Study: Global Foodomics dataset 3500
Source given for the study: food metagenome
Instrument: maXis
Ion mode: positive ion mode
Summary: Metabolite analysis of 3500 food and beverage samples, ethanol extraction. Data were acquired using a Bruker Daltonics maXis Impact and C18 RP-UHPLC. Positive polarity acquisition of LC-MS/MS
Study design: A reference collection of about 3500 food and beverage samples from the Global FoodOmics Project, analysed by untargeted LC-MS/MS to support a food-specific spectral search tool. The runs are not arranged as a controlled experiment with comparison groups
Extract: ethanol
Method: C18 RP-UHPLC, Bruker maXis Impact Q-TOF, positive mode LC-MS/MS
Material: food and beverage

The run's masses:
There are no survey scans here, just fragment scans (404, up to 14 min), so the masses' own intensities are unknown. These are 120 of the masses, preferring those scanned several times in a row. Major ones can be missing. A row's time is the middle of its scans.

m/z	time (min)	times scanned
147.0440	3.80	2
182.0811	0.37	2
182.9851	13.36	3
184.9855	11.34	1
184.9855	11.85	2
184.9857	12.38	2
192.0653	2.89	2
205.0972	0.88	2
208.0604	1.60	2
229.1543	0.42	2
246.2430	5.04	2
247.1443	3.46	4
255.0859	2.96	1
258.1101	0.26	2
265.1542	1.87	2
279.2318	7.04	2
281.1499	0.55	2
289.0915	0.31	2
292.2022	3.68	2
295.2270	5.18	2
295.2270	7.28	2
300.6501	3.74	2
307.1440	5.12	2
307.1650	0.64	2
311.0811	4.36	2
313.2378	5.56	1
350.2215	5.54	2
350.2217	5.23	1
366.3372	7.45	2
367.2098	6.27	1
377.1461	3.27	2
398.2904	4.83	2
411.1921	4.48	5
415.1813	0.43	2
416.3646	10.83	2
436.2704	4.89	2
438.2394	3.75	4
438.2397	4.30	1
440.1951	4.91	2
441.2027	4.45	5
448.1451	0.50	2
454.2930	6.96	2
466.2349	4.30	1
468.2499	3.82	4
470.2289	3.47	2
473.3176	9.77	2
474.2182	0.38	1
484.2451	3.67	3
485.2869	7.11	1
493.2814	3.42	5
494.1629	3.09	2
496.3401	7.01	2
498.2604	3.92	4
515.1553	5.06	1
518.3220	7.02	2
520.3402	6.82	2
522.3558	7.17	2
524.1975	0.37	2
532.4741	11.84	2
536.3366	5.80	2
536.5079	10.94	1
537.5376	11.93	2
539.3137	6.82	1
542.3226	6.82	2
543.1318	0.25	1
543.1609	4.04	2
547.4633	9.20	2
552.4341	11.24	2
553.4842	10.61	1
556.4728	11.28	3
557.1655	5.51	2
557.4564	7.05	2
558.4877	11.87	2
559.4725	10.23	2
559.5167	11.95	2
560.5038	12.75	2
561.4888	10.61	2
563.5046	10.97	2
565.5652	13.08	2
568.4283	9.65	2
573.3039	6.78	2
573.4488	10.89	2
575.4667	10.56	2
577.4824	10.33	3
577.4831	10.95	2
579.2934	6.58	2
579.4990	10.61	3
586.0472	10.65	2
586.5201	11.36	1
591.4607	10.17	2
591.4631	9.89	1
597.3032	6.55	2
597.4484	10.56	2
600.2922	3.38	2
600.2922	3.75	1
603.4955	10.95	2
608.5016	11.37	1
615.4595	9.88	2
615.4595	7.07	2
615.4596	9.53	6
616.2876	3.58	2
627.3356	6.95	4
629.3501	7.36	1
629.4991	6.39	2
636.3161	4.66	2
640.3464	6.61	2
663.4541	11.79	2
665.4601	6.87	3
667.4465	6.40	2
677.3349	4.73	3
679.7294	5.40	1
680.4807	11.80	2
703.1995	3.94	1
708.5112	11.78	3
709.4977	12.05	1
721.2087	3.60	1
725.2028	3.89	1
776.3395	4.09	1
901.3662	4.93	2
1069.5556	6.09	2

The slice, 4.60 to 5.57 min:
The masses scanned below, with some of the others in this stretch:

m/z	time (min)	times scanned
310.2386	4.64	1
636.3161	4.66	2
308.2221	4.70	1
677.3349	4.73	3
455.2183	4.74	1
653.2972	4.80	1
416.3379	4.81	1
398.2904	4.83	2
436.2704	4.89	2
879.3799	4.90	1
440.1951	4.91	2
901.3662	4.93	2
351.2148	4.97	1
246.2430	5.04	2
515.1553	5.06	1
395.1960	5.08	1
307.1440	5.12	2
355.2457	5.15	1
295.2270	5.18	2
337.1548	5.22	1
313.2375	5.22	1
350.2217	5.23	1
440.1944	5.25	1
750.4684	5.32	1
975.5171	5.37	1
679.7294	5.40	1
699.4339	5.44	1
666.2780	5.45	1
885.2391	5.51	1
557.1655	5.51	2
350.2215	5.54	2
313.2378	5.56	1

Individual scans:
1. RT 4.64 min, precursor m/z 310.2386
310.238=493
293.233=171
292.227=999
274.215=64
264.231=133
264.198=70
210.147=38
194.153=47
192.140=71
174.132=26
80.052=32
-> Ion formula C18H32NO3+; adduct and structure open.
Peaks: 310.238 C18H32NO3+ precursor | 292.227 C18H30NO2+ | 264.231 C17H30NO+ | 194.153 C12H20NO+

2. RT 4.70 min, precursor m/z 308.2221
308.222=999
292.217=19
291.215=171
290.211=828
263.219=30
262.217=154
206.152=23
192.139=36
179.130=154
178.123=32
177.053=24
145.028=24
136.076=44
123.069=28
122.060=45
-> Likely formula C18H29NO3 ([M+H]+, ion C18H30NO3+). Likely class: Pyridines and derivatives.
Peaks: 308.222 C18H30NO3+ precursor | 290.211 C18H28NO2+ | 262.217 C17H28NO+ | 192.139 C12H18NO+ | 179.130 C11H17NO+• | 136.076 C8H10NO+ | 122.060 C7H8NO+

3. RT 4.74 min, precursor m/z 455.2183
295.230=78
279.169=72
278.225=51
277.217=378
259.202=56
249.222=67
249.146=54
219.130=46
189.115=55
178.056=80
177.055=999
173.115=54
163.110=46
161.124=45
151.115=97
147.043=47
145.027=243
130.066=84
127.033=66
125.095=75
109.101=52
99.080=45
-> Ion formula probably C25H31N2O6+.
Peaks: 279.169 C15H23N2O3+ | 177.055 C10H9O3+ | 147.043 C9H7O2+ | 145.027 C9H5O2+ | 130.066 C9H8N+ | 109.101 C8H13+ | 99.080 C6H11O+

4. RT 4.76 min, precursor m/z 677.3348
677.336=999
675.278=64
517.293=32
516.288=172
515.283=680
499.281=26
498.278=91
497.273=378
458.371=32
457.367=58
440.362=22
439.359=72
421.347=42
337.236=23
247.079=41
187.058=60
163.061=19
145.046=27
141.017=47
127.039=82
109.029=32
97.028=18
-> Mass differences fit C6H10O5 to 515.283. Low-mass fragments fit 127.039 C6H7O3+.

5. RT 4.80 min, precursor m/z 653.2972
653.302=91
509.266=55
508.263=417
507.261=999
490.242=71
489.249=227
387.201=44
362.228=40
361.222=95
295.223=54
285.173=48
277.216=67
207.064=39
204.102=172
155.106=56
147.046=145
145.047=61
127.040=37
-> Ion formula probably C37H41N4O7+.
Peaks: 653.302 C37H41N4O7+ precursor | 489.249 C28H33N4O4+ | 277.216 C18H29O2+ | 204.102 C12H14NO2+ | 155.106 C9H15O2+

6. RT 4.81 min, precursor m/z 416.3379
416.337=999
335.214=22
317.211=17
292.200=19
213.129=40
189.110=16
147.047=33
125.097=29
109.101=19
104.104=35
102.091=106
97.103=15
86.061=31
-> Ion formula probably C23H46NO5+.

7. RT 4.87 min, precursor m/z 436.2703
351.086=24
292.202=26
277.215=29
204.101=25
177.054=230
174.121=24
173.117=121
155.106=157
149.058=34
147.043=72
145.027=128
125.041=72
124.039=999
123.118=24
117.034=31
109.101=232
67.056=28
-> Low-mass fragments fit 155.106 C9H15O2+, 124.039 C6H6NO2+, 109.101 C8H13+.

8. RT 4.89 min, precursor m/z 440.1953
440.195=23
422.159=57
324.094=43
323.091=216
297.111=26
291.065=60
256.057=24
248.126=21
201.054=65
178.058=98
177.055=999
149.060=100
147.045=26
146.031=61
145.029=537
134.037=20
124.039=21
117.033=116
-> Likely metal adduct ion.

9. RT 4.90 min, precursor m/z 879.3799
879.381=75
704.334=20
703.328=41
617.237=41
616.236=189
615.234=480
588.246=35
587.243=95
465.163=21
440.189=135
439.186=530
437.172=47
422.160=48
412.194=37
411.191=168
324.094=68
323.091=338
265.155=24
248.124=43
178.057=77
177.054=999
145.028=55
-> Likely formula C48H54N4O12 ([M+H]+, ion C48H55N4O12+).
Peaks: 879.381 C48H55N4O12+ precursor | 615.234 C34H35N2O9+ | 587.243 C38H35O6+ | 439.186 C24H27N2O6+ | 437.172 C24H25N2O6+ | 422.160 C24H24NO6+ | 411.191 C23H27N2O5+ | 323.091 C19H15O5+ | 248.124 C9H18N3O5+ | 177.054 C10H9O3+ | 145.028 C9H5O2+

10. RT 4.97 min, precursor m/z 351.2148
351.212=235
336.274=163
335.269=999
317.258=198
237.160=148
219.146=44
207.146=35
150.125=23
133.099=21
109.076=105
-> Ion formula probably C18H32NaO5+. This scan alone may not settle the call. Much of the strong signal is not assigned to this ion.

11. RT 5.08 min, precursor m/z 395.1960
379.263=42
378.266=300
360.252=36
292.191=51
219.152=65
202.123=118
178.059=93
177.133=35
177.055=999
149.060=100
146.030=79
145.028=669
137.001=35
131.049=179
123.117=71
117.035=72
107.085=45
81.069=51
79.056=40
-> Likely formula C23H26N2O4 ([M+H]+, ion C23H27N2O4+). Likely class: Cinnamic acids and derivatives.
Peaks: 202.123 C13H16NO+ | 177.055 C10H9O3+ | 149.060 C9H9O2+ | 145.028 C9H5O2+ | 131.049 C9H7O+ | 123.117 C9H15+ | 107.085 C8H11+
Possible structures for C23H26N2O4 [M+H]+ (probability): COc1cc(C=CC(=O)N(CCCCN)C(=O)C=Cc2ccccc2)ccc1O (in silico): 0.09 | COc1cc(C=CC(O)=NCCCCNC(=O)C=Cc2ccccc2)ccc1O (in silico): 0.05 | none of these: 0.86

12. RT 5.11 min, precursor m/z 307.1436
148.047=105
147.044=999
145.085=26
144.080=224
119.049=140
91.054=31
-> [M+H]+ of C19H18N2O2; best candidate, uncertain: O=C(C=Cc1ccc(O)cc1)NCCc1c[nH]c2ccccc12. Likely class: Indoles and derivatives.
Peaks: 147.044 C9H7O2+ | 144.080 C10H10N+ | 119.049 C8H7O+
Possible structures for C19H18N2O2 [M+H]+ (probability): O=C(C=Cc1ccc(O)cc1)NCCc1c[nH]c2ccccc12: 0.57 | O=C(C=Cc1ccc(O)cc1)NCCc1cc2ccccc2[nH]1: 0.03 | none of these: 0.40

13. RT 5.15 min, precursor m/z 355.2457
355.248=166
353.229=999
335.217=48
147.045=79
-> Ion formula C18H36NaO5+; adduct and structure open. Another ion of the same compound would help confirm this.

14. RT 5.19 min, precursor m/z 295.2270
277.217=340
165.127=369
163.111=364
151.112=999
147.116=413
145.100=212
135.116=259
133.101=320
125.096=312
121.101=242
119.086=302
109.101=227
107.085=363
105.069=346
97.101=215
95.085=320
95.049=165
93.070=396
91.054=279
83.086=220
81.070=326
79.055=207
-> Tentatively the lipid FA 18:3;O (C18H30O3, [M+H]+).
Peaks: 277.217 C18H29O2+ | 165.127 C11H17O+ | 163.111 C11H15O+ | 151.112 C10H15O+ | 147.116 C11H15+ | 145.100 C11H13+ | 135.116 C10H15+ | 133.101 C10H13+ | 125.096 C8H13O+ | 121.101 C9H13+ | 119.086 C9H11+ | 109.101 C8H13+ | 107.085 C8H11+ | 105.069 C8H9+ | 97.101 C7H13+ | 95.085 C7H11+ | 95.049 C6H7O+ | 93.070 C7H9+ | 91.054 C7H7+ | 83.086 C6H11+ | 81.070 C6H9+ | 79.055 C6H7+

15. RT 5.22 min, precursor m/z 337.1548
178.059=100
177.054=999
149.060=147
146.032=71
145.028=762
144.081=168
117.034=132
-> [M+H]+ of C20H20N2O3, probably COc1cc(C=CC(=O)NCCc2c[nH]c3ccccc23)ccc1O.
Peaks: 177.054 C10H9O3+ feruloyl acylium | 149.060 C9H9O2+ | 145.028 C9H5O2+ | 144.081 C10H10N+ | 117.034 C8H5O+
Possible structures for C20H20N2O3 [M+H]+ (probability): COc1cc(C=CC(=O)NCCc2c[nH]c3ccccc23)ccc1O: 0.75 | none of these: 0.25

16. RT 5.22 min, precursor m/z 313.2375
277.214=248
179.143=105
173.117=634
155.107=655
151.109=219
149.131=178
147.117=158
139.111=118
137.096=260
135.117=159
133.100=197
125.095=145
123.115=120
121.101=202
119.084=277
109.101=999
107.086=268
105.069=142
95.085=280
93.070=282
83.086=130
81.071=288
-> Tentatively the lipid FA 18:2;O2 (C18H32O4, [M+H]+).
Peaks: 179.143 C12H19O+ | 173.117 C9H17O3+ | 155.107 C9H15O2+ | 147.117 C11H15+ | 137.096 C9H13O+ | 135.117 C10H15+ | 133.100 C10H13+ | 125.095 C8H13O+ | 121.101 C9H13+ | 109.101 C8H13+ | 107.086 C8H11+ | 105.069 C8H9+ | 95.085 C7H11+ | 93.070 C7H9+ | 83.086 C6H11+ | 81.071 C6H9+

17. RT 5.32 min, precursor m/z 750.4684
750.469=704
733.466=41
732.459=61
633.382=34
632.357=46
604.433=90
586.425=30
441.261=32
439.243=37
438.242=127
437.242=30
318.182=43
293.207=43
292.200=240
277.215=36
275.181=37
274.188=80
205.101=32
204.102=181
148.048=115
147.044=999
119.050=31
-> Level 4: C36H60FN9O7 | [M+H]+.
Peaks: 750.469 C36H61FN9O7+ precursor | 732.459 C36H59FN9O6+ | 632.357 C31H47FN7O6+ | 293.207 C13H29N2O5+ | 274.188 C11H24N5O3+ | 147.044 C9H7O2+

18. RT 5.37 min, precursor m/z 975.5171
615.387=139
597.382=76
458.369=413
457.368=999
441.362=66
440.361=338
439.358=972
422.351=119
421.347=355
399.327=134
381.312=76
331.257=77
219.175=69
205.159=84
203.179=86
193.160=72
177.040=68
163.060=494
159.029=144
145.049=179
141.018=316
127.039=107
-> Likely formula C48H78O20 ([M+H]+, ion C48H79O20+).
Peaks: 615.387 C36H55O8+ | 457.368 C30H49O3+ | 439.358 C30H47O2+ | 421.347 C30H45O+ | 399.327 C27H43O2+ | 219.175 C15H23O+ | 205.159 C14H21O+ | 203.179 C15H23+ | 177.040 C6H9O6+ | 163.060 C6H11O5+ | 159.029 C6H7O5+ | 145.049 C6H9O4+ | 141.018 C6H5O4+ | 127.039 C6H7O3+

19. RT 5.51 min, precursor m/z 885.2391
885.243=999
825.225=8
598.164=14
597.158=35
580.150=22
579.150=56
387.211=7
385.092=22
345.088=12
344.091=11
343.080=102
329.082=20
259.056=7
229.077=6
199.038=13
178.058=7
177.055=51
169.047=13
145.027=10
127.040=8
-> [M+Na]+ of C40H46O21: COc1cc(C=CC(=O)OCC2OC(COC(C)=O)(OC3OC(COC(C)=O)C(OC(C)=O)C(O)C3OC(C)=O)C(OC(=O)C=Cc3ccc(O)c(OC)c3)C2O)ccc1O, or an isomer much like it.
Peaks: 885.243 C40H46NaO21+ precursor | 825.225 C40H41O19+ | 580.150 C19H32O20+• | 579.150 C30H27O12+ | 387.211 C30H27+ | 385.092 C20H17O8+ | 345.088 C23H14NaO2+ | 343.080 C18H15O7+ | 199.038 C12H7O3+ | 177.055 C10H9O3+ | 169.047 C6H10NaO4+
Possible structures for C40H46O21 [M+Na]+ (probability): COc1cc(C=CC(=O)OCC2OC(COC(C)=O)(OC3OC(COC(C)=O)C(OC(C)=O)C(O)C3OC(C)=O)C(OC(=O)C=Cc3ccc(O)c(OC)c3)C2O)ccc1O: 0.17 | COc1cc(C=CC(=O)OCC2OC(COC(C)=O)(OC3OC(COC(C)=O)C(O)C(OC(C)=O)C3OC(C)=O)C(OC(=O)C=Cc3ccc(O)c(OC)c3)C2O)ccc1O: 0.10 | COc1cc(C=CC(=O)OCC2OC(COC(C)=O)(OC3OC(COC(C)=O)C(OC(C)=O)C(OC(C)=O)C3O)C(OC(=O)C=Cc3ccc(O)c(OC)c3)C2O)ccc1O: 0.06 | COc1cc(C=CC(=O)OCC2OC(CO)(OC3OC(COC(C)=O)C(OC(C)=O)C(O)C3OC(C)=O)C(OC(=O)C=Cc3ccc(OC(C)=O)c(OC)c3)C2O)ccc1O (in silico): 0.04 | none of these: 0.63

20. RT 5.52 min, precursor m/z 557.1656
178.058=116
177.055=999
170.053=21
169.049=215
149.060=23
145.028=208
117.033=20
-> Ion formula C28H29O12+; adduct and structure open. Likely class: Cinnamic acids and derivatives.
Peaks: 177.055 C10H9O3+ | 169.049 C8H9O4+ | 145.028 C9H5O2+

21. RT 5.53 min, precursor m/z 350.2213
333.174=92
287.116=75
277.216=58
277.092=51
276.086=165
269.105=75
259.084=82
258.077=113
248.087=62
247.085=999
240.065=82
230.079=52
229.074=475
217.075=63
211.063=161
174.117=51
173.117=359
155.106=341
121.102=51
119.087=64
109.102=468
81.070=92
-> Low-mass fragments fit 173.117 C9H17O3+, 155.106 C9H15O2+, 109.102 C8H13+, 81.070 C6H9+.

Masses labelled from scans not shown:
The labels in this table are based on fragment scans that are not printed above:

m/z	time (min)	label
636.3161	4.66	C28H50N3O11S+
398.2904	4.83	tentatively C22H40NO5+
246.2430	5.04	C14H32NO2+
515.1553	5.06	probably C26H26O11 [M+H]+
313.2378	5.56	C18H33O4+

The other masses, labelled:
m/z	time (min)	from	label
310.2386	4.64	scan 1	C18H32NO3+
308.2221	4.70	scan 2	probably C18H29NO3 [M+H]+
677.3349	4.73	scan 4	not assigned
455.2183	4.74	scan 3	tentatively C25H31N2O6+
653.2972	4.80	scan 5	tentatively C37H41N4O7+
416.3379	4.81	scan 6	tentatively C23H46NO5+
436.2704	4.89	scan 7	not assigned
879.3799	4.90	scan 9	probably C48H54N4O12 [M+H]+
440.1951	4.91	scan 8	probably a metal adduct ion
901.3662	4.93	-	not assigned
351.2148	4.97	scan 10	tentatively C18H32NaO5+ (the spectrum may be mixed)
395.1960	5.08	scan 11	probably C23H26N2O4 [M+H]+
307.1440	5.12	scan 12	tentatively O=C(C=Cc1ccc(O)cc1)NCCc1c[nH]c2ccccc12, C19H18N2O2 [M+H]+
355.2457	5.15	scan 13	probably C18H36NaO5+
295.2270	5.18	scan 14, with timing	tentatively FA 18:3;O, C18H30O3 [M+H]+, though it may just be [M+H-H2O]+ of the molecule that gives 313.2375 (tentatively FA 18:2;O2)
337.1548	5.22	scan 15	likely COc1cc(C=CC(=O)NCCc2c[nH]c3ccccc23)ccc1O, C20H20N2O3 [M+H]+
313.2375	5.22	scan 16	tentatively FA 18:2;O2, C18H32O4 [M+H]+
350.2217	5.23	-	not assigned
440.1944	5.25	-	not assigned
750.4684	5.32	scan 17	probably C36H60FN9O7 [M+H]+
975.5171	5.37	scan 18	probably C48H78O20 [M+H]+
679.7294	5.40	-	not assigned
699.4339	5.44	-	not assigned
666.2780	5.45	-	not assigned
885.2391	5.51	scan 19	COc1cc(C=CC(=O)OCC2OC(COC(C)=O)(OC3OC(COC(C)=O)C(OC(C)=O)C(O)C3OC(C)=O)C(OC(=O)C=Cc3ccc(O)c(OC)c3)C2O)ccc1O or an isomer, C40H46O21 [M+Na]+
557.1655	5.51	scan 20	C28H29O12+
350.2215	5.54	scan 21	not assigned